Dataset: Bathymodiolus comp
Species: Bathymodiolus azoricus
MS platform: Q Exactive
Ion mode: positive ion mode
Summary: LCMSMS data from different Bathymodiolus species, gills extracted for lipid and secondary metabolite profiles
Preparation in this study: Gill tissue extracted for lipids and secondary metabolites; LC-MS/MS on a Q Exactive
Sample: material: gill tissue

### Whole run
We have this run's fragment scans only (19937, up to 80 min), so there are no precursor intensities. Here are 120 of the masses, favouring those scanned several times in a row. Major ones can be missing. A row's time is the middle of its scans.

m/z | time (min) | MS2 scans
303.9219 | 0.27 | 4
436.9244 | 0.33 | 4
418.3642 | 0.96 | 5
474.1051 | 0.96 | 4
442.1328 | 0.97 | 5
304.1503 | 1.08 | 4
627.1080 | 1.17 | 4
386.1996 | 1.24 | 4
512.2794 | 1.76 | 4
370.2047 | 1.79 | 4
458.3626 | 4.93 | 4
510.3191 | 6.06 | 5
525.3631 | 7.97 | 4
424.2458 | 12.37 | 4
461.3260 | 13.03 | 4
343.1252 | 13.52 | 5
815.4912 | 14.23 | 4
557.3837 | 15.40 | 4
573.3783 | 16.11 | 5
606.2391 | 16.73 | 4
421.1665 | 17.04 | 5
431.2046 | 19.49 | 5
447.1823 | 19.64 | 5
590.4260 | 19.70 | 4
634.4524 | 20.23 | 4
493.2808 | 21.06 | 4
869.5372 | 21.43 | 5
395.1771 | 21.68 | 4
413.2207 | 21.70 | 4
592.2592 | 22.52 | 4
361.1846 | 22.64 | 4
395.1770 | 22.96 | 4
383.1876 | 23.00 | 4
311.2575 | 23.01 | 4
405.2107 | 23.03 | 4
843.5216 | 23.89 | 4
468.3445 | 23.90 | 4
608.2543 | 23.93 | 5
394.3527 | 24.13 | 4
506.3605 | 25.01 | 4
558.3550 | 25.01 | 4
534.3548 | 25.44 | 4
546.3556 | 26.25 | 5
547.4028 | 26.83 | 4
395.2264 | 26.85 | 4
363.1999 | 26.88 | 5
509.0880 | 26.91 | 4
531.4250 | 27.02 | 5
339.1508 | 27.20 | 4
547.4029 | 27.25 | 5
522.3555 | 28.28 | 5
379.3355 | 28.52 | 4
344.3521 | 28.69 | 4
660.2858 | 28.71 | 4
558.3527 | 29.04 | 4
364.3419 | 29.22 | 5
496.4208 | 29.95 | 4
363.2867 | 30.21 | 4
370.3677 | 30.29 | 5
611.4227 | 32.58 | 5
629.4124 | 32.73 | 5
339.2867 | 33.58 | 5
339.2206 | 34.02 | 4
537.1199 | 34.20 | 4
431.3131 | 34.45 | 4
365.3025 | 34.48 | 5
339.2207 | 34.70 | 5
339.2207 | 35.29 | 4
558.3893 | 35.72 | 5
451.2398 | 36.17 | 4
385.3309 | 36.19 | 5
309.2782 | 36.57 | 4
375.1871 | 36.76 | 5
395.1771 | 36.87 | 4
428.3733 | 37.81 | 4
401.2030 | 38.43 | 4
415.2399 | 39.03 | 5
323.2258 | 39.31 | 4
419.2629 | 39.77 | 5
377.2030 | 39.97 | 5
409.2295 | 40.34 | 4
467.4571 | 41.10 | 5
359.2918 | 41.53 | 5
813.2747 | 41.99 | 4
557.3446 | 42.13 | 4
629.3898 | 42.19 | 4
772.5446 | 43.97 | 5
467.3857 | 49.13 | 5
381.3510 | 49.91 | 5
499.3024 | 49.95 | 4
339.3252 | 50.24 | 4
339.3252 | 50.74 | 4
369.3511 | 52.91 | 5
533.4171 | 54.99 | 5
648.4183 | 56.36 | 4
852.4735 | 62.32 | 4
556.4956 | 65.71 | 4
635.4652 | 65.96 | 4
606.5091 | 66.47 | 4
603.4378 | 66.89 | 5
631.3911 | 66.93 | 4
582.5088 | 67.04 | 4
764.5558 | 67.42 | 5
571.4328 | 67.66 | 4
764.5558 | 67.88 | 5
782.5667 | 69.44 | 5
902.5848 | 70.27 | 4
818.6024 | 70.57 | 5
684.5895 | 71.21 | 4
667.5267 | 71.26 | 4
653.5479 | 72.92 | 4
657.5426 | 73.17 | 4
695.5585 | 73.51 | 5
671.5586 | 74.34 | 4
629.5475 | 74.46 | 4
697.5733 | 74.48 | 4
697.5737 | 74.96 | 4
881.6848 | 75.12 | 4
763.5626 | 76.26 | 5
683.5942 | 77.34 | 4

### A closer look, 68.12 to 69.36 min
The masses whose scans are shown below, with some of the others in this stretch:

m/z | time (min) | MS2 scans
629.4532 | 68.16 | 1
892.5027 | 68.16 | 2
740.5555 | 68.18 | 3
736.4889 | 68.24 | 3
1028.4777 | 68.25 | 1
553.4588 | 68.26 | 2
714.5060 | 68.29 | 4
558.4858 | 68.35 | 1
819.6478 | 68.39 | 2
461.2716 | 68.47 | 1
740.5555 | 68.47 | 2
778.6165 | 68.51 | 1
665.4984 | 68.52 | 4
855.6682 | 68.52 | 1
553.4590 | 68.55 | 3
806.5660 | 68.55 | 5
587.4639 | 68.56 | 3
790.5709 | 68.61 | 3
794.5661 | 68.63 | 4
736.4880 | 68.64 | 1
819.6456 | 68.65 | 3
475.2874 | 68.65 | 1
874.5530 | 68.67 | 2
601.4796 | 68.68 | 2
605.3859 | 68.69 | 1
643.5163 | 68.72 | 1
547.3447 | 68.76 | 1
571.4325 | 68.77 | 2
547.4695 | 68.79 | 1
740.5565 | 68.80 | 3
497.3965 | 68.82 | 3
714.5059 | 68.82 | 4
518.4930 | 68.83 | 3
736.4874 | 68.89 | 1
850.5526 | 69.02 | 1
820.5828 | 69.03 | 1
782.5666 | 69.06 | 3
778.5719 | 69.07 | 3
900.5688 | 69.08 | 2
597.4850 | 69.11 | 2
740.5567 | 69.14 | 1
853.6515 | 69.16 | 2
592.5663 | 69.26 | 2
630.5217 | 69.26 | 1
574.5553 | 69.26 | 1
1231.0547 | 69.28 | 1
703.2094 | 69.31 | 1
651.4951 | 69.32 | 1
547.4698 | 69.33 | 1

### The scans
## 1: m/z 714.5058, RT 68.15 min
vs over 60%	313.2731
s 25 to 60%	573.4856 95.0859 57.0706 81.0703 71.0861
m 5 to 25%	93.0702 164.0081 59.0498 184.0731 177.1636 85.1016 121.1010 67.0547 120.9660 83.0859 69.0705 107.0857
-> Composition C39H73NO8P+; not identified further. Likely class: Glycerophospholipids.
Peak assignments:
- 57.0706: C4H9+
- 59.0498: C3H7O+
- 67.0547: C5H7+
- 69.0705: C5H9+
- 71.0861: C5H11+
- 81.0703: C6H9+
- 83.0859: C6H11+
- 85.1016: C6H13+
- 93.0702: C7H9+
- 95.0859: C7H11+
- 107.0857: C8H11+
- 121.1010: C9H13+
- 177.1636: C13H21+
- 184.0731: C5H15NO4P+

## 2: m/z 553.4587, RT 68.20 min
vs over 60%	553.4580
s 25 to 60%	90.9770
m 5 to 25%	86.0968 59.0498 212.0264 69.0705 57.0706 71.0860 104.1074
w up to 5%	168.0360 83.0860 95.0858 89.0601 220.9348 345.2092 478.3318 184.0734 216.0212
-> Small ions: 104.1074 C5H14NO+, 95.0858 C7H11+, 89.0601 C4H9O2+, 86.0968 C5H12N+, 83.0860 C6H11+, 71.0860 C5H11+, 69.0705 C5H9+, 59.0498 C3H7O+, 57.0706 C4H9+. Possible markers: 104.1074 (choline). No formula scored well. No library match.

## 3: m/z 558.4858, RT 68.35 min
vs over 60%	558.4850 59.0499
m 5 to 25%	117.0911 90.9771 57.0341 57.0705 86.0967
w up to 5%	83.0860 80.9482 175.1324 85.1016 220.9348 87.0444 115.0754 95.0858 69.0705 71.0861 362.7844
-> Small ions: 117.0911 C6H13O2+, 86.0967 C5H12N+, 59.0499 C3H7O+, 57.0705 C4H9+, 57.0341 C3H5O+. Formula candidates: C36H64NO3+, score 0.36. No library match.

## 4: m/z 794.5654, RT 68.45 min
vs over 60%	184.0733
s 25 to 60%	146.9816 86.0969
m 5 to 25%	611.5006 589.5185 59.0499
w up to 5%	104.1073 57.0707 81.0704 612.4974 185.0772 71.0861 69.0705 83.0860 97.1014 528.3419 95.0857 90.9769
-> Tentative composition C45H81NO8P+.
Peak assignments:
- 59.0499: C3H7O+
- 86.0969: C5H12N+
- 184.0733: C5H15NO4P+
- 589.5185: C38H69O4+
- 611.5006: C33H72O7P+

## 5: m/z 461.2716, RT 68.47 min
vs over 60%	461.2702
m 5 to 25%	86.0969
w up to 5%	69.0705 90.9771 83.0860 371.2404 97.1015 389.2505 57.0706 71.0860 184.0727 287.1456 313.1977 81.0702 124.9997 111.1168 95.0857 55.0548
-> Small ions: 111.1168 C8H15+, 97.1015 C7H13+, 95.0857 C7H11+, 86.0969 C5H12N+, 83.0860 C6H11+, 81.0702 C6H9+, 71.0860 C5H11+, 69.0705 C5H9+, 57.0706 C4H9+, 55.0548 C4H7+. No formula scored well. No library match.

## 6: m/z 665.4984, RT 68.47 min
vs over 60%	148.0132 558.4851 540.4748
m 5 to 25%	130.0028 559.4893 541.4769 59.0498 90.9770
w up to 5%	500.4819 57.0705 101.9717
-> Ion C36H71N2NaO5P+, likely [M+Na]+ of C36H71N2O5P; structure open. Another ion of the same compound would help confirm this.
Peak assignments:
- 59.0498: C3H7O+
- 148.0132: C2H8NNaO3P+
- 540.4748: C34H63NNaO2+

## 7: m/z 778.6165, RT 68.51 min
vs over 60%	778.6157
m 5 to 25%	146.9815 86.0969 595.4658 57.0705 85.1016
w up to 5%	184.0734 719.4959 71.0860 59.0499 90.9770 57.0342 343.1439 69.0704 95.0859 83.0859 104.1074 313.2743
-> Small ions: 104.1074 C5H14NO+, 95.0859 C7H11+, 86.0969 C5H12N+, 85.1016 C6H13+, 83.0859 C6H11+, 71.0860 C5H11+, 69.0704 C5H9+, 59.0499 C3H7O+, 57.0705 C4H9+, 57.0342 C3H5O+. No formula scored well. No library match.

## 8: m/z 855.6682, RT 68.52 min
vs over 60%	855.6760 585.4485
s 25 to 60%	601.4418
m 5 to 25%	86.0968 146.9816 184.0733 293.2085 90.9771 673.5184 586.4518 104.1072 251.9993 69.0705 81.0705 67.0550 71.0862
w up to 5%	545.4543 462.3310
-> Small ions: 104.1072 C5H14NO+, 86.0968 C5H12N+, 81.0705 C6H9+, 71.0862 C5H11+, 69.0705 C5H9+, 67.0550 C5H7+. No formula scored well. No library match.

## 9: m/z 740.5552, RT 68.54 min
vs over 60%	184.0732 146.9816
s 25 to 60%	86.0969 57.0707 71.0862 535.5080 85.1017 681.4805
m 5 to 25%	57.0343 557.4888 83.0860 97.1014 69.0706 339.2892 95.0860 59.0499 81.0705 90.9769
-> Composition C40H80NNaO7P+; not identified further. Likely class: Glycerophospholipids.
Peak assignments:
- 57.0343: C3H5O+
- 57.0707: C4H9+
- 59.0499: C3H7O+
- 69.0706: C5H9+
- 71.0862: C5H11+
- 81.0705: C6H9+
- 83.0860: C6H11+
- 85.1017: C6H13+
- 86.0969: C5H12N+
- 95.0860: C7H11+
- 97.1014: C7H13+
- 146.9816: C2H5NaO4P+

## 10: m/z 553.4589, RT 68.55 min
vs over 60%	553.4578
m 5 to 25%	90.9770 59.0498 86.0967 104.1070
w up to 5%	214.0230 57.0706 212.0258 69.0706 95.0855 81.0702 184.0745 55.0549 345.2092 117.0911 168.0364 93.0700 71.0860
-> Small ions: 117.0911 C6H13O2+, 104.1070 C5H14NO+, 95.0855 C7H11+, 93.0700 C7H9+, 86.0967 C5H12N+, 81.0702 C6H9+, 71.0860 C5H11+, 69.0706 C5H9+, 59.0498 C3H7O+, 57.0706 C4H9+, 55.0549 C4H7+. Possible markers: 104.1070 (choline). No formula scored well. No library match.

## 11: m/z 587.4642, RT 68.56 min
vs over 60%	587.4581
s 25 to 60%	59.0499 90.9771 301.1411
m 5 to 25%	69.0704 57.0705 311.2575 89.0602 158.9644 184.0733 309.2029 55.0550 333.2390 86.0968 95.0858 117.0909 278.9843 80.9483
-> Small ions: 117.0909 C6H13O2+, 95.0858 C7H11+, 89.0602 C4H9O2+, 86.0968 C5H12N+, 69.0704 C5H9+, 59.0499 C3H7O+, 57.0705 C4H9+, 55.0550 C4H7+. Possible markers: 89.0602 (polyethylene glycol unit). No formula scored well. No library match.

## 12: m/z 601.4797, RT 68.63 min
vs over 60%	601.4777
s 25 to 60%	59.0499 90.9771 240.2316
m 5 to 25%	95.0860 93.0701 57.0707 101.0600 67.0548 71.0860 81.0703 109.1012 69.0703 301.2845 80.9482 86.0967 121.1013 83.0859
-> Small ions: 121.1013 C9H13+, 109.1012 C8H13+, 101.0600 C5H9O2+, 95.0860 C7H11+, 93.0701 C7H9+, 86.0967 C5H12N+, 83.0859 C6H11+, 81.0703 C6H9+, 71.0860 C5H11+, 69.0703 C5H9+, 67.0548 C5H7+, 59.0499 C3H7O+. No formula scored well. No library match.

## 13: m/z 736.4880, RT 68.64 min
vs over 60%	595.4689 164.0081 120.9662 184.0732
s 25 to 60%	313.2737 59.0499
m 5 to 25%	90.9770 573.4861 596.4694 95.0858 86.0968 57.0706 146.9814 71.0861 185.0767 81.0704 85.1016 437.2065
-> Composition C39H72NNaO8P+; not identified further. Likely class: Glycerophospholipids.
Peak assignments:
- 57.0706: C4H9+
- 59.0499: C3H7O+
- 71.0861: C5H11+
- 81.0704: C6H9+
- 85.1016: C6H13+
- 86.0968: C5H12N+
- 95.0858: C7H11+
- 146.9814: C2H5NaO4P+
- 164.0081: C2H8NNaO4P+
- 313.2737: C19H37O3+
- 437.2065: C21H35NaO6P+
- 573.4861: C35H66NaO4+

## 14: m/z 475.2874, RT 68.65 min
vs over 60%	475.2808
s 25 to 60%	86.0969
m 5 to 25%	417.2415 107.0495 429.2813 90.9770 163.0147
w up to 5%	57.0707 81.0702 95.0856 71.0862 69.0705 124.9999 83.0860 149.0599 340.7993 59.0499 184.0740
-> Small ions: 107.0495 C7H7O+, 95.0856 C7H11+, 86.0969 C5H12N+, 83.0860 C6H11+, 81.0702 C6H9+, 71.0862 C5H11+, 69.0705 C5H9+, 59.0499 C3H7O+. No formula scored well. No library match.

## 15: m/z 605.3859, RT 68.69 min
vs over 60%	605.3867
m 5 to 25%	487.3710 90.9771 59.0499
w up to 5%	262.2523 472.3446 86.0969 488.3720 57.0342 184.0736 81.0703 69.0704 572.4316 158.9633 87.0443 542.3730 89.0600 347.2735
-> Small ions: 89.0600 C4H9O2+, 87.0443 C4H7O2+, 86.0969 C5H12N+, 81.0703 C6H9+, 69.0704 C5H9+, 59.0499 C3H7O+, 57.0342 C3H5O+. No formula scored well. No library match.

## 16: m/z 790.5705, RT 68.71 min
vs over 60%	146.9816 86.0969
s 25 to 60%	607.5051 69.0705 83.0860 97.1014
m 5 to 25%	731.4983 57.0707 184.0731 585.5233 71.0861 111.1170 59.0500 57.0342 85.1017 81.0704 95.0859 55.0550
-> Tentatively the lipid PC O-36:4 (C44H82NO7P, [M+Na]+).
Peak assignments:
- 55.0550: C4H7+
- 57.0342: C3H5O+
- 57.0707: C4H9+
- 59.0500: C3H7O+
- 69.0705: C5H9+
- 71.0861: C5H11+
- 81.0704: C6H9+
- 83.0860: C6H11+
- 85.1017: C6H13+
- 86.0969: C5H12N+
- 95.0859: C7H11+
- 97.1014: C7H13+
- 111.1170: C8H15+
- 146.9816: C2H5NaO4P+
- 585.5233: C37H70NaO3+
- 731.4983: C41H73NaO7P+ (loss of C3H9N)

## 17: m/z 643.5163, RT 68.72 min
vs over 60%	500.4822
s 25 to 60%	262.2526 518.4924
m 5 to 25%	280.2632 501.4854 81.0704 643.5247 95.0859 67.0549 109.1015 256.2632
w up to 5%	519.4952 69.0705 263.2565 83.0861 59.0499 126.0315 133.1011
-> Composition C36H72N2O5P+; not identified further.

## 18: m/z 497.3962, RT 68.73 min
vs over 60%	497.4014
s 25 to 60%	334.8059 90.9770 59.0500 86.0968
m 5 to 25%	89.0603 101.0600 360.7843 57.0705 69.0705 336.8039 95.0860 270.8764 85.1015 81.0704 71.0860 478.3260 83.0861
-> Small ions: 101.0600 C5H9O2+, 95.0860 C7H11+, 89.0603 C4H9O2+, 86.0968 C5H12N+, 85.1015 C6H13+, 83.0861 C6H11+, 81.0704 C6H9+, 71.0860 C5H11+, 69.0705 C5H9+, 57.0705 C4H9+. Possible markers: 89.0603 (polyethylene glycol unit). No formula scored well. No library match.

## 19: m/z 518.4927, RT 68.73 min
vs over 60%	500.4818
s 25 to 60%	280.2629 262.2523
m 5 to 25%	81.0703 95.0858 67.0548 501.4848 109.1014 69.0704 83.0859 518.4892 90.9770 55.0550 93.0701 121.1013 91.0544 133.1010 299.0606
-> Composition C34H64NO2+; not identified further.

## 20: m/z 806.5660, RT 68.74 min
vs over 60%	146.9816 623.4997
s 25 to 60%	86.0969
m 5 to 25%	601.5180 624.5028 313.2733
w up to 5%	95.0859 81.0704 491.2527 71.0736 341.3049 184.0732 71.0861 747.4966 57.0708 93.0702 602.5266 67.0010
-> Ion C44H82NNaO8P+, likely [M+Na]+ of C44H82NO8P; structure open. Likely class: Glycerophospholipids.
Peak assignments:
- 81.0704: C6H9+
- 86.0969: C5H12N+
- 95.0859: C7H11+
- 146.9816: C2H5NaO4P+
- 601.5180: C37H70NaO4+

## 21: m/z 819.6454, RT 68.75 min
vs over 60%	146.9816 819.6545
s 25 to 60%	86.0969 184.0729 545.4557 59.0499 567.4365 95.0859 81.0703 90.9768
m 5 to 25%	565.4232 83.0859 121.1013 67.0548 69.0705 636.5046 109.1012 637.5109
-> Small ions: 121.1013 C9H13+, 109.1012 C8H13+, 95.0859 C7H11+, 86.0969 C5H12N+, 83.0859 C6H11+, 81.0703 C6H9+, 69.0705 C5H9+, 67.0548 C5H7+, 59.0499 C3H7O+. No formula scored well. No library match.

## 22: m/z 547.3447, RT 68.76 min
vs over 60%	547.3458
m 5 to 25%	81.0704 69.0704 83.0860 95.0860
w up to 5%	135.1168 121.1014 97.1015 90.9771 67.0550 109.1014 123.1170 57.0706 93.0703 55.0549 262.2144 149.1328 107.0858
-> Small ions: 149.1328 C11H17+, 135.1168 C10H15+, 123.1170 C9H15+, 121.1014 C9H13+, 109.1014 C8H13+, 107.0858 C8H11+, 97.1015 C7H13+, 95.0860 C7H11+, 93.0703 C7H9+, 83.0860 C6H11+, 81.0704 C6H9+, 69.0704 C5H9+, 67.0550 C5H7+, 57.0706 C4H9+, 55.0549 C4H7+. No formula scored well. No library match.

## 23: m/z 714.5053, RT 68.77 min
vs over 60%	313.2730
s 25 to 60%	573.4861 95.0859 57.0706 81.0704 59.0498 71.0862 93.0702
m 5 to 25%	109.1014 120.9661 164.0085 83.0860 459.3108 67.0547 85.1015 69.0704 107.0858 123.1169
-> Composition C39H73NO8P+; not identified further. Likely class: Glycerophospholipids.
Peak assignments:
- 57.0706: C4H9+
- 59.0498: C3H7O+
- 67.0547: C5H7+
- 69.0704: C5H9+
- 71.0862: C5H11+
- 81.0704: C6H9+
- 83.0860: C6H11+
- 85.1015: C6H13+
- 93.0702: C7H9+
- 95.0859: C7H11+
- 107.0858: C8H11+
- 109.1014: C8H13+
- 123.1169: C9H15+
- 459.3108: C21H48O8P+

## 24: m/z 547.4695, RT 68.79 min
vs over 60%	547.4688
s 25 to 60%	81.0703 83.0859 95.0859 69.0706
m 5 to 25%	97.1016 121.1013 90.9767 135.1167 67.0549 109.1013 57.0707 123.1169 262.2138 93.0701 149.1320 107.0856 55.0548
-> Small ions: 135.1167 C10H15+, 123.1169 C9H15+, 121.1013 C9H13+, 109.1013 C8H13+, 107.0856 C8H11+, 97.1016 C7H13+, 95.0859 C7H11+, 93.0701 C7H9+, 83.0859 C6H11+, 81.0703 C6H9+, 69.0706 C5H9+, 67.0549 C5H7+, 55.0548 C4H7+. No formula scored well. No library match.

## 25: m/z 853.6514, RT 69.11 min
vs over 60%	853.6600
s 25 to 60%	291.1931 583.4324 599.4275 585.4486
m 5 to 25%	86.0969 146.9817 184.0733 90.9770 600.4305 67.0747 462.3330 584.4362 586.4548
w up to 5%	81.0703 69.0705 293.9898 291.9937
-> Small ions: 86.0969 C5H12N+, 81.0703 C6H9+, 69.0705 C5H9+. No formula scored well. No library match.

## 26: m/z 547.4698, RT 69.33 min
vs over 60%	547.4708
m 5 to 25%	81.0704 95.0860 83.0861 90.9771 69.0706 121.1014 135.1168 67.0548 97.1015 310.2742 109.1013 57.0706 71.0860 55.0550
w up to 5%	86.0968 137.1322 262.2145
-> Small ions: 137.1322 C10H17+, 135.1168 C10H15+, 121.1014 C9H13+, 109.1013 C8H13+, 97.1015 C7H13+, 95.0860 C7H11+, 86.0968 C5H12N+, 83.0861 C6H11+, 81.0704 C6H9+, 71.0860 C5H11+, 69.0706 C5H9+, 67.0548 C5H7+, 57.0706 C4H9+, 55.0550 C4H7+. Possible markers: 86.0968 (leucine or isoleucine immonium). No formula scored well. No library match.

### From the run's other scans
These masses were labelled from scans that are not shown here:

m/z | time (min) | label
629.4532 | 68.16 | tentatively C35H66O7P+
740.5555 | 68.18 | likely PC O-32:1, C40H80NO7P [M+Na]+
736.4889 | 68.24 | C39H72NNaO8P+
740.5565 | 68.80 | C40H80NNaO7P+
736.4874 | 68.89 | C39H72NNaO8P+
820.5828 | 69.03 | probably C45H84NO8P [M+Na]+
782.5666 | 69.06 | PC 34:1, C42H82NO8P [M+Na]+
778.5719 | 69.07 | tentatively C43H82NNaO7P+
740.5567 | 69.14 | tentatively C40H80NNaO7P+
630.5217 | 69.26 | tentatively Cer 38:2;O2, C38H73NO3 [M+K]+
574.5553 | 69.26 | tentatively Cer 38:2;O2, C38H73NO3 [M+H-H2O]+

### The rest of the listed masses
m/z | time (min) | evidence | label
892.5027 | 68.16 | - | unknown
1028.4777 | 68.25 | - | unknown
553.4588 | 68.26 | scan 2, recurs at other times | unknown (perhaps background, or a peak's tail)
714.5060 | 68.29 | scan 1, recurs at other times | C39H73NO8P+ (perhaps background, or a peak's tail)
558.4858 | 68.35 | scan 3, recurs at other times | unknown (perhaps background, or a peak's tail)
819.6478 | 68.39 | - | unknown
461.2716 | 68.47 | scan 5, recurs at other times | unknown (perhaps background, or a peak's tail)
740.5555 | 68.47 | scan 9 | C40H80NNaO7P+
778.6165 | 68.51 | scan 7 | unknown
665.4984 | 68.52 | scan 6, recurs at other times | probably C36H71N2O5P [M+Na]+ (perhaps background, or a peak's tail)
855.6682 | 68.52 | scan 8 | unknown
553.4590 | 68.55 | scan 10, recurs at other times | unknown (perhaps background, or a peak's tail)
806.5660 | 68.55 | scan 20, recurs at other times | probably C44H82NO8P [M+Na]+ (perhaps background, or a peak's tail)
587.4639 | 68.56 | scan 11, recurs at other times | unknown (perhaps background, or a peak's tail)
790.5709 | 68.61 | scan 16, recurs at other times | tentatively PC O-36:4, C44H82NO7P [M+Na]+ (perhaps background, or a peak's tail)
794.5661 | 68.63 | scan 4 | tentatively C45H81NO8P+
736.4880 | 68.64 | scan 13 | C39H72NNaO8P+
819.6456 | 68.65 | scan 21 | unknown
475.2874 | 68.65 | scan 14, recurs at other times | unknown (perhaps background, or a peak's tail)
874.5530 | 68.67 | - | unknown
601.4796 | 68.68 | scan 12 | unknown
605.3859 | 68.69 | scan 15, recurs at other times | unknown (perhaps background, or a peak's tail)
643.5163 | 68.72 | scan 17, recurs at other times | probably C36H72N2O5P+ (perhaps background, or a peak's tail)
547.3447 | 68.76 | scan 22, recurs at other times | unknown (perhaps background, or a peak's tail)
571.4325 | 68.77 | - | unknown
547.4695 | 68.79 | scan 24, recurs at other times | unknown (perhaps background, or a peak's tail)
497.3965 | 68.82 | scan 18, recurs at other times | unknown (perhaps background, or a peak's tail)
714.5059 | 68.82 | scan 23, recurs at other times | C39H73NO8P+ (perhaps background, or a peak's tail)
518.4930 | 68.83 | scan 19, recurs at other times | probably C34H64NO2+ (perhaps background, or a peak's tail)
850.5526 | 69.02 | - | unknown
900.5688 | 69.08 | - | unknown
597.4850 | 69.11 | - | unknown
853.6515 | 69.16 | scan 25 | unknown
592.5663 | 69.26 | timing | probably [M+H]+ of the molecule that gives 630.5217 (tentatively Cer 38:2;O2)
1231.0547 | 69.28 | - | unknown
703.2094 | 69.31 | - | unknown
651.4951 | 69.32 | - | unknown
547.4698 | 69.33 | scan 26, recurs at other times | unknown (perhaps background, or a peak's tail)

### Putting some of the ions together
- At 69.26 min, 2 masses probably come from one molecule, tentatively Cer 38:2;O2 (C38H73NO3): 630.5217 [M+K]+ and 592.5663 [M+H]+.